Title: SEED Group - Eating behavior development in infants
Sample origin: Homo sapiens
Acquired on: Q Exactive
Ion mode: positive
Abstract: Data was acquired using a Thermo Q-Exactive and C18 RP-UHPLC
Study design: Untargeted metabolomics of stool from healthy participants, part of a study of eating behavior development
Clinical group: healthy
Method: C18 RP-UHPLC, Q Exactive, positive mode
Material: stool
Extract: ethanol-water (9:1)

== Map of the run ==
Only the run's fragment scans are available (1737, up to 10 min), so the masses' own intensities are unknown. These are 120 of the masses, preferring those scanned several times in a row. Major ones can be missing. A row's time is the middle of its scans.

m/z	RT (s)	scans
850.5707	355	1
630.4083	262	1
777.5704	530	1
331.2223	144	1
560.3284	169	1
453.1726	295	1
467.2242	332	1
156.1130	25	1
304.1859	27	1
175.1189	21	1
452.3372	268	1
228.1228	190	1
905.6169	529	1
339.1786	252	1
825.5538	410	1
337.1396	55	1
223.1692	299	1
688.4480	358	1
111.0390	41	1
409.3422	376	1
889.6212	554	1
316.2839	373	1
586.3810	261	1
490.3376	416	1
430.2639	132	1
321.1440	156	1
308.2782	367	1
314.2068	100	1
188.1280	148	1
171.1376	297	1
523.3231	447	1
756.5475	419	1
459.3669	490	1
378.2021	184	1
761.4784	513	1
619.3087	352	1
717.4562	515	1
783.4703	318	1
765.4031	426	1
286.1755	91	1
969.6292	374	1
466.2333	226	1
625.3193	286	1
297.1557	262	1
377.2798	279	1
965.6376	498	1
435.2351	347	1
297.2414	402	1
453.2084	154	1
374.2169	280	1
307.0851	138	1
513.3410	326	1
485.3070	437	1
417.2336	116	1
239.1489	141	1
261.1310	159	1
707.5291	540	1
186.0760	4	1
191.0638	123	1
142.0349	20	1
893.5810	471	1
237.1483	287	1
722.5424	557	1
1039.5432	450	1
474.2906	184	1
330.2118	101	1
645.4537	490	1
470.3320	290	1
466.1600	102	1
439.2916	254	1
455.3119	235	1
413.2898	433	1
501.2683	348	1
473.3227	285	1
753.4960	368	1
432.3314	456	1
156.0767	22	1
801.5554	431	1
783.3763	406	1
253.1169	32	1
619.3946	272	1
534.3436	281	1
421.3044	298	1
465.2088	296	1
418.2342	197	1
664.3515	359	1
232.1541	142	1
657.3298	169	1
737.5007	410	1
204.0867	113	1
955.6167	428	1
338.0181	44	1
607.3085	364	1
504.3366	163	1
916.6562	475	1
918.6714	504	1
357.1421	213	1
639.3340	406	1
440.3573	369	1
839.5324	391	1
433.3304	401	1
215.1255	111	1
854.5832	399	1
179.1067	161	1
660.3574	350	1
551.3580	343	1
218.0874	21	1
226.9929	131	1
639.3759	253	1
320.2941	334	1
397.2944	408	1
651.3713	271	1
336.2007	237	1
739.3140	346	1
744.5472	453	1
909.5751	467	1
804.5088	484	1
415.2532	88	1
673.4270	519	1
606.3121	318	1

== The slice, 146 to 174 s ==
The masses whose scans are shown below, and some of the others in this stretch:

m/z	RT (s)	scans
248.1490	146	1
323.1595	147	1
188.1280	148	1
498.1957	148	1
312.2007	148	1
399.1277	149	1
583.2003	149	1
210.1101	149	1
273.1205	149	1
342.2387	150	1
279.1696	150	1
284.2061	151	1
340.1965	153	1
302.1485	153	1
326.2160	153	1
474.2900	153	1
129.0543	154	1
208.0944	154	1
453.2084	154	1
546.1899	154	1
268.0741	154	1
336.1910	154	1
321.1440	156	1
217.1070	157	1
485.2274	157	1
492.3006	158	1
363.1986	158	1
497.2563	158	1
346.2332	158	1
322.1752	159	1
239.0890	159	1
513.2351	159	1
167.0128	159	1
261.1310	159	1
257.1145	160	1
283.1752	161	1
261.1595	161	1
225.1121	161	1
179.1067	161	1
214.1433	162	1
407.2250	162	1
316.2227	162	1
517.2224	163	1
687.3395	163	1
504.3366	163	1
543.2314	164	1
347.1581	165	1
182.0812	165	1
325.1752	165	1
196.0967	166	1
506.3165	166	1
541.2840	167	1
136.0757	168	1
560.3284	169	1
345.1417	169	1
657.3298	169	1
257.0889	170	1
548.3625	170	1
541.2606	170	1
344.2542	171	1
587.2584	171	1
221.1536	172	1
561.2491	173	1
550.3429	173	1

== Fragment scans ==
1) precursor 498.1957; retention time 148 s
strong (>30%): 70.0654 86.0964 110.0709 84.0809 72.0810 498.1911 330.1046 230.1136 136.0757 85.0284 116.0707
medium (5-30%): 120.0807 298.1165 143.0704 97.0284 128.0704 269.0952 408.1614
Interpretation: Low-mass fragments fit 143.0704 C7H11O3+, 136.0757 C8H10NO+, 128.0704 C6H10NO2+, 120.0807 C8H10N+, 116.0707 C5H10NO2+, 110.0709 C5H8N3+, 97.0284 C5H5O2+, 86.0964 C5H12N+, 85.0284 C4H5O2+, 84.0809 C5H10N+, 72.0810 C4H10N+, 70.0654 C4H8N+.

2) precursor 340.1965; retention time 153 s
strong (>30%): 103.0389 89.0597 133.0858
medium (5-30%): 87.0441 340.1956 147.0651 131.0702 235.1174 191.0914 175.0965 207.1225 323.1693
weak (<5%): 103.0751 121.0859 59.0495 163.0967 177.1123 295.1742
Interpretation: Tentatively 1,4,7,10,13,16,19-heptaoxacyclohenicosan-2-one, O=C1COCCOCCOCCOCCOCCOCCO1 (C14H26O8, [M+NH4]+).
Assigned peaks:
- 340.1956 C14H30NO8+ (precursor)
- 323.1693 C14H27O8+ (loss of NH3)
- 235.1174 C10H19O6+ (loss of C4H11NO2)
- 207.1225 C9H19O5+ (loss of C5H11NO3)
- 191.0914 C8H15O5+ (loss of C6H15NO3)
- 175.0965 C8H15O4+ (loss of C6H15NO4)
- 147.0651 C6H11O4+ (loss of C8H19NO4)
- 131.0702 C6H11O3+
- 121.0859 C5H13O3+
- 103.0751 C5H11O2+
- 103.0389 C4H7O3+
- 89.0597 C4H9O2+
- 87.0441 C4H7O2+
- 59.0495 C3H7O+
Structure candidates for C14H26O8 [M+NH4]+, most likely first:
- 1,4,7,10,13,16,19-heptaoxacyclohenicosan-2-one, O=C1COCCOCCOCCOCCOCCOCCO1, p=0.64
- none of these, p=0.36

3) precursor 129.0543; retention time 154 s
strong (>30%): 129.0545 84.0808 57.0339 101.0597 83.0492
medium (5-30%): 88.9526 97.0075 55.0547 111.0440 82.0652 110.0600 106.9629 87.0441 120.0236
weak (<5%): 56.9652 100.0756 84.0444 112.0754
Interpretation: Neutral losses: H2O to 111.0440, CO to 101.0597, CH2O2 to 83.0492, C2H2O3 to 55.0547. Low-mass fragments fit 111.0440 C6H7O2+, 101.0597 C5H9O2+, 87.0441 C4H7O2+, 83.0492 C5H7O+, 57.0339 C3H5O+, 55.0547 C4H7+.

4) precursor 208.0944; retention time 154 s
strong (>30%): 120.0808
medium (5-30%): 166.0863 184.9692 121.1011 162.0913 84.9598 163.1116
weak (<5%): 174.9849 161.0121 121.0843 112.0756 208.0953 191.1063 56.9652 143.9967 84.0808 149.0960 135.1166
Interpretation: Likely formula C9H15NO3 ([M+Na]+, ion C9H15NNaO3+). This ion alone may not settle the call.
Assigned peaks:
- 208.0953 C9H15NNaO3+ (precursor)
- 166.0863 C9H12NO2+
- 121.1011 C9H13+ (loss of H2NNaO3)
- 120.0808 C8H10N+

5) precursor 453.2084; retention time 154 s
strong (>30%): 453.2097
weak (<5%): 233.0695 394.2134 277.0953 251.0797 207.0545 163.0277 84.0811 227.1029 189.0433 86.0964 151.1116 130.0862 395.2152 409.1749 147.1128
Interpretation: Low-mass fragments fit 151.1116 C10H15O+, 147.1128 C6H15N2O2+, 130.0862 C6H12NO2+, 86.0964 C5H12N+, 84.0811 C5H10N+.

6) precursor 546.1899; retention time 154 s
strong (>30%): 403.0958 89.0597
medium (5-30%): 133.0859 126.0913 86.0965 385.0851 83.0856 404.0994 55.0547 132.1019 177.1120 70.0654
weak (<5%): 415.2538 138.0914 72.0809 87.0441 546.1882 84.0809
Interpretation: Ranked ion formulas (unconfirmed): C26H32N3O8S+ 0.16. Low-mass fragments fit 132.1019 C6H14NO2+, 126.0913 C7H12NO+, 89.0597 C4H9O2+, 86.0965 C5H12N+, 83.0856 C6H11+, 70.0654 C4H8N+, 55.0547 C4H7+.

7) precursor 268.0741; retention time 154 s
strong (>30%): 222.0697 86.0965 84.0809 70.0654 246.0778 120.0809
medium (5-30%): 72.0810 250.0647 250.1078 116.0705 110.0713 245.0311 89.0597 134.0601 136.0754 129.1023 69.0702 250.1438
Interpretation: Ranked ion formulas (unconfirmed): C11H14N3O3S+ 0.31. Neutral losses: H2O to 250.0647, CH2O2 to 222.0697. Low-mass fragments fit 136.0754 C8H10NO+, 120.0809 C8H10N+, 116.0705 C5H10NO2+, 110.0713 C5H8N3+, 89.0597 C4H9O2+, 86.0965 C5H12N+, 84.0809 C5H10N+, 72.0810 C4H10N+, 70.0654 C4H8N+, 69.0702 C5H9+.

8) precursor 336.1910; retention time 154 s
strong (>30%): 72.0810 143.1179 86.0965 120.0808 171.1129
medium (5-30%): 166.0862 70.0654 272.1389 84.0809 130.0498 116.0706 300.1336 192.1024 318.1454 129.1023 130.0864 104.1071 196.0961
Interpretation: [M+H]+ of C17H25N3O4; a weak lead is Ala-Val-Phe, CC(N)C(=O)NC(C(=O)NC(Cc1ccccc1)C(=O)O)C(C)C or something close to it.
Assigned peaks:
- 272.1389 C15H18N3O2+
- 196.0961 C10H14NO3+ (loss of C7H12N2O)
- 192.1024 C11H14NO2+ (loss of C6H12N2O2)
- 171.1129 C8H15N2O2+ (loss of C9H11NO2)
- 166.0862 C9H12NO2+ (loss of C8H14N2O2)
- 143.1179 C7H15N2O+ (loss of C10H11NO3)
- 130.0864 C6H12NO2+
- 130.0498 C5H8NO3+
- 129.1023 C6H13N2O+
- 120.0808 C8H10N+
- 116.0706 C5H10NO2+
- 104.1071 C5H14NO+
- 86.0965 C5H12N+
- 84.0809 C5H10N+
- 72.0810 C4H10N+
- 70.0654 C4H8N+
Structure candidates for C17H25N3O4 [M+H]+, most likely first:
- Ala-Val-Phe, CC(N)C(=O)NC(C(=O)NC(Cc1ccccc1)C(=O)O)C(C)C, p=0.24
- Val-Ala-Phe, CC(NC(=O)C(N)C(C)C)C(=O)NC(Cc1ccccc1)C(=O)O, p=0.07
- none of these, p=0.69

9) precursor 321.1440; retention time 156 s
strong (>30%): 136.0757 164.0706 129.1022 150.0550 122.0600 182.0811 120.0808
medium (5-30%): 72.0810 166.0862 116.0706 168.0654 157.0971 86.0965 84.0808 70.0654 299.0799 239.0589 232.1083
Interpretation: Best ion formula, uncertain: C16H21N2O5+. A better scan would help confirm this.
Assigned peaks:
- 182.0811 C9H12NO3+ (loss of C7H9NO2)
- 168.0654 C8H10NO3+ (loss of C8H11NO2)
- 166.0862 C9H12NO2+ (loss of C7H9NO3)
- 164.0706 C9H10NO2+ (loss of C7H11NO3)
- 157.0971 C7H13N2O2+ (loss of C9H8O3)
- 150.0550 C8H8NO2+ (loss of C8H13NO3)
- 136.0757 C8H10NO+ (loss of C8H11NO4)
- 129.1022 C6H13N2O+ (loss of C10H8O4)
- 122.0600 C7H8NO+ (loss of C9H13NO4)
- 120.0808 C8H10N+
- 116.0706 C5H10NO2+
- 86.0965 C5H12N+
- 84.0808 C5H10N+
- 72.0810 C4H10N+
- 70.0654 C4H8N+

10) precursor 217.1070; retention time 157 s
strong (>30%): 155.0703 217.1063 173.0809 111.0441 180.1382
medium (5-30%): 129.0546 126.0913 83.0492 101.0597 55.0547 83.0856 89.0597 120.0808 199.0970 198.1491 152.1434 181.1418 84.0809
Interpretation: Tentatively Lactone G (AA-DEG), O=C1CCCCC(=O)OCCOCCO1 (C10H16O5, [M+H]+).
Assigned peaks:
- 217.1063 C10H17O5+ (precursor)
- 199.0970 C10H15O4+ (loss of H2O)
- 173.0809 C8H13O4+ (loss of C2H4O)
- 155.0703 C8H11O3+ (loss of C2H6O2)
- 129.0546 C6H9O3+ (loss of C4H8O2)
- 111.0441 C6H7O2+ (loss of C4H10O3)
- 101.0597 C5H9O2+ (loss of C5H8O3)
- 89.0597 C4H9O2+ (loss of C6H8O3)
- 83.0856 C6H11+ (loss of C4H6O5)
- 83.0492 C5H7O+ (loss of C5H10O4)
- 55.0547 C4H7+ (loss of C6H10O5)
Structure candidates for C10H16O5 [M+H]+, most likely first:
- Lactone G (AA-DEG), O=C1CCCCC(=O)OCCOCCO1, p=0.60
- none of these, p=0.40

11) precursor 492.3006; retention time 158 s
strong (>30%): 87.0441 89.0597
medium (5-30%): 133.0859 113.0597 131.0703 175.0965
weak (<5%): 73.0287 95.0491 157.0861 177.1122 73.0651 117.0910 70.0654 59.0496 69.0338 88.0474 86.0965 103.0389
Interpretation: [M+NH4]+ of C20H42O12; a weak lead is OCCOCCOCCOCCOCCOOCCOCCOCCOCCOCCO or something close to it. Likely class: Organooxygen compounds.
Assigned peaks:
- 175.0965 C8H15O4+
- 157.0861 C8H13O3+
- 131.0703 C6H11O3+
- 113.0597 C6H9O2+
- 95.0491 C6H7O+
- 89.0597 C4H9O2+
- 87.0441 C4H7O2+
- 73.0287 C3H5O2+
Structure candidates for C20H42O12 [M+NH4]+, most likely first:
- OCCOCCOCCOCCOCCOOCCOCCOCCOCCOCCO, p=0.20
- none of these, p=0.80

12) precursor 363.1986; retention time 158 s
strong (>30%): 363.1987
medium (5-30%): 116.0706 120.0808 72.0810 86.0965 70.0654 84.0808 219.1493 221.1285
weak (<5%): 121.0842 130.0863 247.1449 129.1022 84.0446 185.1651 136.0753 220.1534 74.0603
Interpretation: Ranked ion formulas (unconfirmed): C13H27N6O6+ 0.26. Low-mass fragments fit 130.0863 C6H12NO2+, 129.1022 C6H13N2O+, 120.0808 C8H10N+, 116.0706 C5H10NO2+, 86.0965 C5H12N+, 84.0808 C5H10N+, 84.0446 C4H6NO+, 74.0603 C3H8NO+, 72.0810 C4H10N+, 70.0654 C4H8N+.

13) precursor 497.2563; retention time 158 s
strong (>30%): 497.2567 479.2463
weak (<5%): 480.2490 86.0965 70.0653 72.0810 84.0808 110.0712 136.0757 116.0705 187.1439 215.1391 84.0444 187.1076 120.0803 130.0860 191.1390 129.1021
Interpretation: Comes out with scan 11, and together they fit one molecule, C20H42O12, as [M+NH4]+ there and [M+Na]+ here. From this scan alone: Neutral losses: H2O to 479.2463. Low-mass fragments fit 86.0965 C5H12N+, 72.0810 C4H10N+, 70.0653 C4H8N+.

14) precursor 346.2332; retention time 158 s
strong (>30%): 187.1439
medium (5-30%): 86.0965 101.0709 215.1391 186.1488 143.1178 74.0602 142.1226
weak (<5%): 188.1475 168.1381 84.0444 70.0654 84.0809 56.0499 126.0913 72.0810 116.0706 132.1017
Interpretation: [M+H]+ of C16H31N3O5; a weak lead is Thr-Leu-Ile, CCC(C)C(NC(=O)C(CC(C)C)NC(=O)C(N)C(C)O)C(=O)O or something close to it. Likely class: Polypeptides.
Assigned peaks:
- 215.1391 C10H19N2O3+ (loss of C6H13NO2)
- 187.1439 C9H19N2O2+ (loss of C7H13NO3)
- 186.1488 C10H20NO2+ (loss of C6H12N2O3)
- 143.1178 C7H15N2O+
- 142.1226 C8H16NO+
- 101.0709 C4H9N2O+
- 86.0965 C5H12N+
- 74.0602 C3H8NO+

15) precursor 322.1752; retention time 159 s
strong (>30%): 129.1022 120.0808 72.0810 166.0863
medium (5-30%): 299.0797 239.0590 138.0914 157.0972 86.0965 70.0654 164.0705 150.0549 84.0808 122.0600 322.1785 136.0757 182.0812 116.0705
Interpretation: [M+H]+ of C16H23N3O4; a weak lead is Val-Gly-Phe, CC(C)C(N)C(=O)NCC(=O)NC(Cc1ccccc1)C(=O)O or something close to it. Likely class: Polypeptides.
Assigned peaks:
- 322.1785 C16H24N3O4+ (precursor)
- 182.0812 C9H12NO3+ (loss of C7H12N2O)
- 166.0863 C9H12NO2+ (loss of C7H12N2O2)
- 164.0705 C9H10NO2+ (loss of C7H14N2O2)
- 157.0972 C7H13N2O2+ (loss of C9H11NO2)
- 150.0549 C8H8NO2+ (loss of C8H16N2O2)
- 138.0914 C8H12NO+ (loss of C8H12N2O3)
- 136.0757 C8H10NO+ (loss of C8H14N2O3)
- 129.1022 C6H13N2O+ (loss of C10H11NO3)
- 122.0600 C7H8NO+
- 120.0808 C8H10N+
- 116.0705 C5H10NO2+
- 86.0965 C5H12N+
- 84.0808 C5H10N+
- 72.0810 C4H10N+
- 70.0654 C4H8N+

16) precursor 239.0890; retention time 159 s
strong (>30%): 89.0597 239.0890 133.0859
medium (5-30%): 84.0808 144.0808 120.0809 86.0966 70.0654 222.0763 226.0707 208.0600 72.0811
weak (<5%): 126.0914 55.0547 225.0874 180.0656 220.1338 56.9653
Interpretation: Appears at about the same time as scan 10, and together they fit one molecule, C10H16O5, as [M+H]+ there and [M+Na]+ here. Going by this scan only: Low-mass fragments fit 144.0808 C10H10N+, 120.0809 C8H10N+, 89.0597 C4H9O2+, 86.0966 C5H12N+, 84.0808 C5H10N+, 72.0811 C4H10N+, 70.0654 C4H8N+.

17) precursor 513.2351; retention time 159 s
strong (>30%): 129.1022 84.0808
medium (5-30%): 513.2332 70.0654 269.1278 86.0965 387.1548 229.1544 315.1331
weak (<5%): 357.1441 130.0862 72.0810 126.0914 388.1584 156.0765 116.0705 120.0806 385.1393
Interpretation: Best ion formula, uncertain: C26H33N4O7+.
Assigned peaks:
- 513.2332 C26H33N4O7+ (precursor)
- 387.1548 C20H23N2O6+ (loss of C6H10N2O)
- 357.1441 C19H21N2O5+ (loss of C7H12N2O2)
- 315.1331 C17H19N2O4+ (loss of C9H14N2O3)
- 269.1278 C16H17N2O2+
- 229.1544 C11H21N2O3+
- 130.0862 C6H12NO2+
- 129.1022 C6H13N2O+
- 126.0914 C7H12NO+
- 86.0965 C5H12N+
- 84.0808 C5H10N+
- 72.0810 C4H10N+
- 70.0654 C4H8N+

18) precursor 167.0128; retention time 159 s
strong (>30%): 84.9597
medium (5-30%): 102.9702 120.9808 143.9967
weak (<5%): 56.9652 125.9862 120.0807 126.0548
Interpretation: Likely inorganic or metal-containing ion.

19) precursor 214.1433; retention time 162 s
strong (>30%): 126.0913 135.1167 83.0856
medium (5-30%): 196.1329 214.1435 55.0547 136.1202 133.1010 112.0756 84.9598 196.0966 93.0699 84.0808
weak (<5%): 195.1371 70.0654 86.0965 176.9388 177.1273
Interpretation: Ion formula C11H20NO3+; adduct and structure open.
Assigned peaks:
- 214.1435 C11H20NO3+ (precursor)
- 196.1329 C11H18NO2+ (loss of H2O)
- 135.1167 C10H15+ (loss of CH5NO3)
- 126.0913 C7H12NO+ (loss of C4H8O2)
- 112.0756 C6H10NO+ (loss of C5H10O2)
- 93.0699 C7H9+ (loss of C4H11NO3)
- 86.0965 C5H12N+ (loss of C6H8O3)
- 84.0808 C5H10N+ (loss of C6H10O3)
- 83.0856 C6H11+ (loss of C5H9NO3)
- 70.0654 C4H8N+ (loss of C7H12O3)
- 55.0547 C4H7+ (loss of C7H13NO3)

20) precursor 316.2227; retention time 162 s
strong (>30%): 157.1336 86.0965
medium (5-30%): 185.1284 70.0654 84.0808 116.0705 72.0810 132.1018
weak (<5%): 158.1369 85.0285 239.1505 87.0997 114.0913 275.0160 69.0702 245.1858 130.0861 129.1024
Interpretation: Likely formula C15H29N3O4 ([M+H]+, ion C15H30N3O4+).
Assigned peaks:
- 185.1284 C9H17N2O2+ (loss of C6H13NO2)
- 157.1336 C8H17N2O+ (loss of C7H13NO3)
- 132.1018 C6H14NO2+ (loss of C9H16N2O2)
- 116.0705 C5H10NO2+
- 86.0965 C5H12N+
- 85.0285 C4H5O2+
- 84.0808 C5H10N+
- 72.0810 C4H10N+
- 70.0654 C4H8N+
Structure candidates for C15H29N3O4 [M+H]+, most likely first:
- Ala-Ile-Ile, CCC(C)C(NC(=O)C(NC(=O)C(C)N)C(C)CC)C(=O)O, p=0.08
- Ala-Ile-Leu, CCC(C)C(NC(=O)C(C)N)C(=O)NC(CC(C)C)C(=O)O, p=0.06
- Ala-Leu-Ile, CCC(C)C(NC(=O)C(CC(C)C)NC(=O)C(C)N)C(=O)O, p=0.05
- Ala-Leu-Leu, CC(C)CC(NC(=O)C(CC(C)C)NC(=O)C(C)N)C(=O)O, p=0.03
- none of these, p=0.78

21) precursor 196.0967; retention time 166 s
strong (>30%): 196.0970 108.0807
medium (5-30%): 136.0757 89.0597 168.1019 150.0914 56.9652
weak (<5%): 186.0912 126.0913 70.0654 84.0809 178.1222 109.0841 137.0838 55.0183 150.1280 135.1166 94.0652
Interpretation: Likely formula C10H13NO3 ([M+H]+, ion C10H14NO3+).
Assigned peaks:
- 196.0970 C10H14NO3+ (precursor)
- 168.1019 C9H14NO2+ (loss of CO)
- 150.0914 C9H12NO+ (loss of CH2O2)
- 136.0757 C8H10NO+ (loss of C2H4O2)
- 108.0807 C7H10N+ (loss of C3H4O3)
- 89.0597 C4H9O2+ (loss of C6H5NO)
Structure candidates for C10H13NO3 [M+H]+, most likely first:
- 3-(5-formyl-2,4-dimethyl-1H-pyrrol-3-yl)propanoic acid, Cc1[nH]c(C=O)c(C)c1CCC(=O)O, p=0.47
- 3-(2-formyl-4,5-dimethyl-1H-pyrrol-3-yl)propanoic acid, Cc1[nH]c(C=O)c(CCC(=O)O)c1C, p=0.04
- 3-(4-ethyl-5-formyl-1H-pyrrol-3-yl)propanoic acid, CCc1c(CCC(=O)O)c[nH]c1C=O, p=0.03
- 3-(3-formyl-2,4-dimethylpyrrol-1-yl)propanoic acid, Cc1cn(CCC(=O)O)c(C)c1C=O, p=0.03
- none of these, p=0.43

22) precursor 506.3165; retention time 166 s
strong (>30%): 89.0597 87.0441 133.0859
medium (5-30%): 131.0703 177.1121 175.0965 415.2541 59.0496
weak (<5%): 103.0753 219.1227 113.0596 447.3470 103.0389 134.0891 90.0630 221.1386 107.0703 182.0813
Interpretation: Likely formula C21H44O12 ([M+NH4]+, ion C21H48NO12+). Likely class: Organooxygen compounds.
Assigned peaks:
- 415.2541 C18H39O10+ (loss of C3H9NO2)
- 177.1121 C8H17O4+
- 175.0965 C8H15O4+
- 131.0703 C6H11O3+
- 103.0753 C5H11O2+
- 89.0597 C4H9O2+
- 87.0441 C4H7O2+
- 59.0496 C3H7O+

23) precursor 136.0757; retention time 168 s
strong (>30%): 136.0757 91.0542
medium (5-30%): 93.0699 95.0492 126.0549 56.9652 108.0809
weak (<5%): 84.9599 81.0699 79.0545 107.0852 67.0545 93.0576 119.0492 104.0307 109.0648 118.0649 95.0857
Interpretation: Ion formula C8H10NO+; adduct and structure open.
Assigned peaks:
- 136.0757 C8H10NO+ (precursor)
- 108.0809 C7H10N+ (loss of CO)
- 95.0492 C6H7O+ (loss of C2H3N)
- 93.0699 C7H9+ (loss of HNCO)
- 91.0542 C7H7+ (loss of CH3NO)

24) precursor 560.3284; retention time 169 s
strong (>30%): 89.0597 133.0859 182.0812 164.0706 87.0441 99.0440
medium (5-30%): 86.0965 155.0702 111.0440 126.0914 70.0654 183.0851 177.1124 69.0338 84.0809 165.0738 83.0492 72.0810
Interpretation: Ion formula C24H50NO13+; adduct and structure open.
Assigned peaks:
- 182.0812 C9H12NO3+
- 177.1124 C8H17O4+
- 164.0706 C9H10NO2+
- 155.0702 C8H11O3+
- 111.0440 C6H7O2+
- 99.0440 C5H7O2+
- 89.0597 C4H9O2+
- 87.0441 C4H7O2+
- 83.0492 C5H7O+
- 69.0338 C4H5O+

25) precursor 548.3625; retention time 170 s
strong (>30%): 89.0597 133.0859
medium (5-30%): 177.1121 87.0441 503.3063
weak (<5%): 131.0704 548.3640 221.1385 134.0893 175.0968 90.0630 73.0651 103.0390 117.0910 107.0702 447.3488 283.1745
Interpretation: Likely formula C24H50O12 ([M+NH4]+, ion C24H54NO12+). Likely class: Organooxygen compounds.
Assigned peaks:
- 548.3640 C24H54NO12+ (precursor)
- 503.3063 C22H47O12+ (loss of C2H7N)
- 177.1121 C8H17O4+
- 89.0597 C4H9O2+
- 87.0441 C4H7O2+
Structure candidates for C24H50O12 [M+NH4]+, most likely first:
- CCOCCOCCOCCOCCOCCOCCOCCOCCOCCOCCOCCO (in silico), p=0.13
- none of these, p=0.87

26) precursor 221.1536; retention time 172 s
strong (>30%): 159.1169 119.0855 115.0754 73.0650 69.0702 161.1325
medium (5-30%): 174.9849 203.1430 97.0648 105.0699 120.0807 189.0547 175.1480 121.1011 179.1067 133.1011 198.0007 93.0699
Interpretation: Ranked ion formulas (unconfirmed): C14H21O2+ 0.88. Under C14H21O2+: fragment formulas: 203.1430 C14H19O+, 179.1067 C11H15O2+, 175.1480 C13H19+, 161.1325 C12H17+, 159.1169 C12H15+, 121.1011 C9H13+, 119.0855 C9H11+, 115.0754 C6H11O2+, 105.0699 C8H9+, 97.0648 C6H9O+, 93.0699 C7H9+, 73.0650 C4H9O+, 69.0702 C5H9+. Neutral losses: H2O to 203.1430, CH2O2 to 175.1480, C2H4O2 to 161.1325.

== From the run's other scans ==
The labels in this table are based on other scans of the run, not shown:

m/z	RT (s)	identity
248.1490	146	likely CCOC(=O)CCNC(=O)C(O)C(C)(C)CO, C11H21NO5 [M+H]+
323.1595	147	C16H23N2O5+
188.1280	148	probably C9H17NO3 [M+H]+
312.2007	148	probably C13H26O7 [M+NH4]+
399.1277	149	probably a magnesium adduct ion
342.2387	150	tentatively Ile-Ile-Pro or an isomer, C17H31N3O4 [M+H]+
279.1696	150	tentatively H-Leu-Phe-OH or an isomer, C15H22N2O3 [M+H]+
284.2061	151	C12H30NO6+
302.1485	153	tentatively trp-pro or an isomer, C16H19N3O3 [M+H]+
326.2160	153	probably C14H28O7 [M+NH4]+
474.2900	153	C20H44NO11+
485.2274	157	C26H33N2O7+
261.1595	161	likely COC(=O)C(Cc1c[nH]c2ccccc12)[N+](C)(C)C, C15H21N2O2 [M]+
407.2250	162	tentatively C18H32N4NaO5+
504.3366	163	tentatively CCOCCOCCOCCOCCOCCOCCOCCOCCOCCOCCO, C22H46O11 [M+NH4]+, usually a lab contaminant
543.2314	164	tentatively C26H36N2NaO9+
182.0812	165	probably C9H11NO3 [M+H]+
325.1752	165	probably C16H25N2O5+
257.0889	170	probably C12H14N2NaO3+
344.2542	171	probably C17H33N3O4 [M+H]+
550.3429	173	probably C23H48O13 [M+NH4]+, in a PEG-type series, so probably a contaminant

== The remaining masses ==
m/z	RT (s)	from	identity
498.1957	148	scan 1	unknown
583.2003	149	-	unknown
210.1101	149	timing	probably [M+Na]+ of the molecule that gives 188.1280 (C9H17NO3)
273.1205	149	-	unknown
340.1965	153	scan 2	tentatively 1,4,7,10,13,16,19-heptaoxacyclohenicosan-2-one, C14H26O8 [M+NH4]+, usually a lab contaminant
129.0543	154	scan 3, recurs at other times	unknown (perhaps background, or a peak's tail)
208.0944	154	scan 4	probably C9H15NO3 [M+Na]+
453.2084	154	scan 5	unknown
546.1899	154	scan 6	unknown
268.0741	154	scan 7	unknown
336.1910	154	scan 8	tentatively Ala-Val-Phe or an isomer, C17H25N3O4 [M+H]+
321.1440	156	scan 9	tentatively C16H21N2O5+
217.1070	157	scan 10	tentatively Lactone G (AA-DEG), C10H16O5 [M+H]+, usually a lab contaminant
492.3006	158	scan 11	tentatively OCCOCCOCCOCCOCCOOCCOCCOCCOCCOCCO or an isomer, C20H42O12 [M+NH4]+, usually a lab contaminant
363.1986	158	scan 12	unknown
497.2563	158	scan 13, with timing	probably [M+Na]+ of the molecule that gives 492.3006 (tentatively OCCOCCOCCOCCOCCOOCCOCCOCCOCCOCCO or an isomer), usually a lab contaminant
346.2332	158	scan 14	tentatively Thr-Leu-Ile or an isomer, C16H31N3O5 [M+H]+
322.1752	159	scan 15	tentatively Val-Gly-Phe or an isomer, C16H23N3O4 [M+H]+
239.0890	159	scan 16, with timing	probably [M+Na]+ of the molecule that gives 217.1070 (tentatively Lactone G (AA-DEG)), usually a lab contaminant
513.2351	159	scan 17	tentatively C26H33N4O7+
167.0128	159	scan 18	probably an inorganic or metal-containing ion
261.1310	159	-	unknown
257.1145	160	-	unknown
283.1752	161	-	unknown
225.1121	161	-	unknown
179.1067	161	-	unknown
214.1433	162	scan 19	C11H20NO3+
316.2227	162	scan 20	probably C15H29N3O4 [M+H]+
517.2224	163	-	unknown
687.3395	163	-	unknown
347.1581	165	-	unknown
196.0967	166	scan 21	probably C10H13NO3 [M+H]+
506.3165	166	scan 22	probably C21H44O12 [M+NH4]+, in a PEG-type series, so probably a contaminant
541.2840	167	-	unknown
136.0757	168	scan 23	C8H10NO+
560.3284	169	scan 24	C24H50NO13+
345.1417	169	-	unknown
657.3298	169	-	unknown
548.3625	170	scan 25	probably C24H50O12 [M+NH4]+, in a PEG-type series, so probably a contaminant
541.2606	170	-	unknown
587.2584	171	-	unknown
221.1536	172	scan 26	unknown
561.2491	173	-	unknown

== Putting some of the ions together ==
- At 148 s, 2 masses probably come from one molecule, C9H17NO3: 188.1280 [M+H]+ and 210.1101 [M+Na]+.
- At 157 s, 2 masses probably come from one molecule, tentatively Lactone G (AA-DEG) (C10H16O5), usually a lab contaminant: 217.1070 [M+H]+ and 239.0890 [M+Na]+.
- At 158 s, 2 masses probably come from one molecule, tentatively OCCOCCOCCOCCOCCOOCCOCCOCCOCCOCCO or an isomer (C20H42O12), usually a lab contaminant: 492.3006 [M+NH4]+ and 497.2563 [M+Na]+.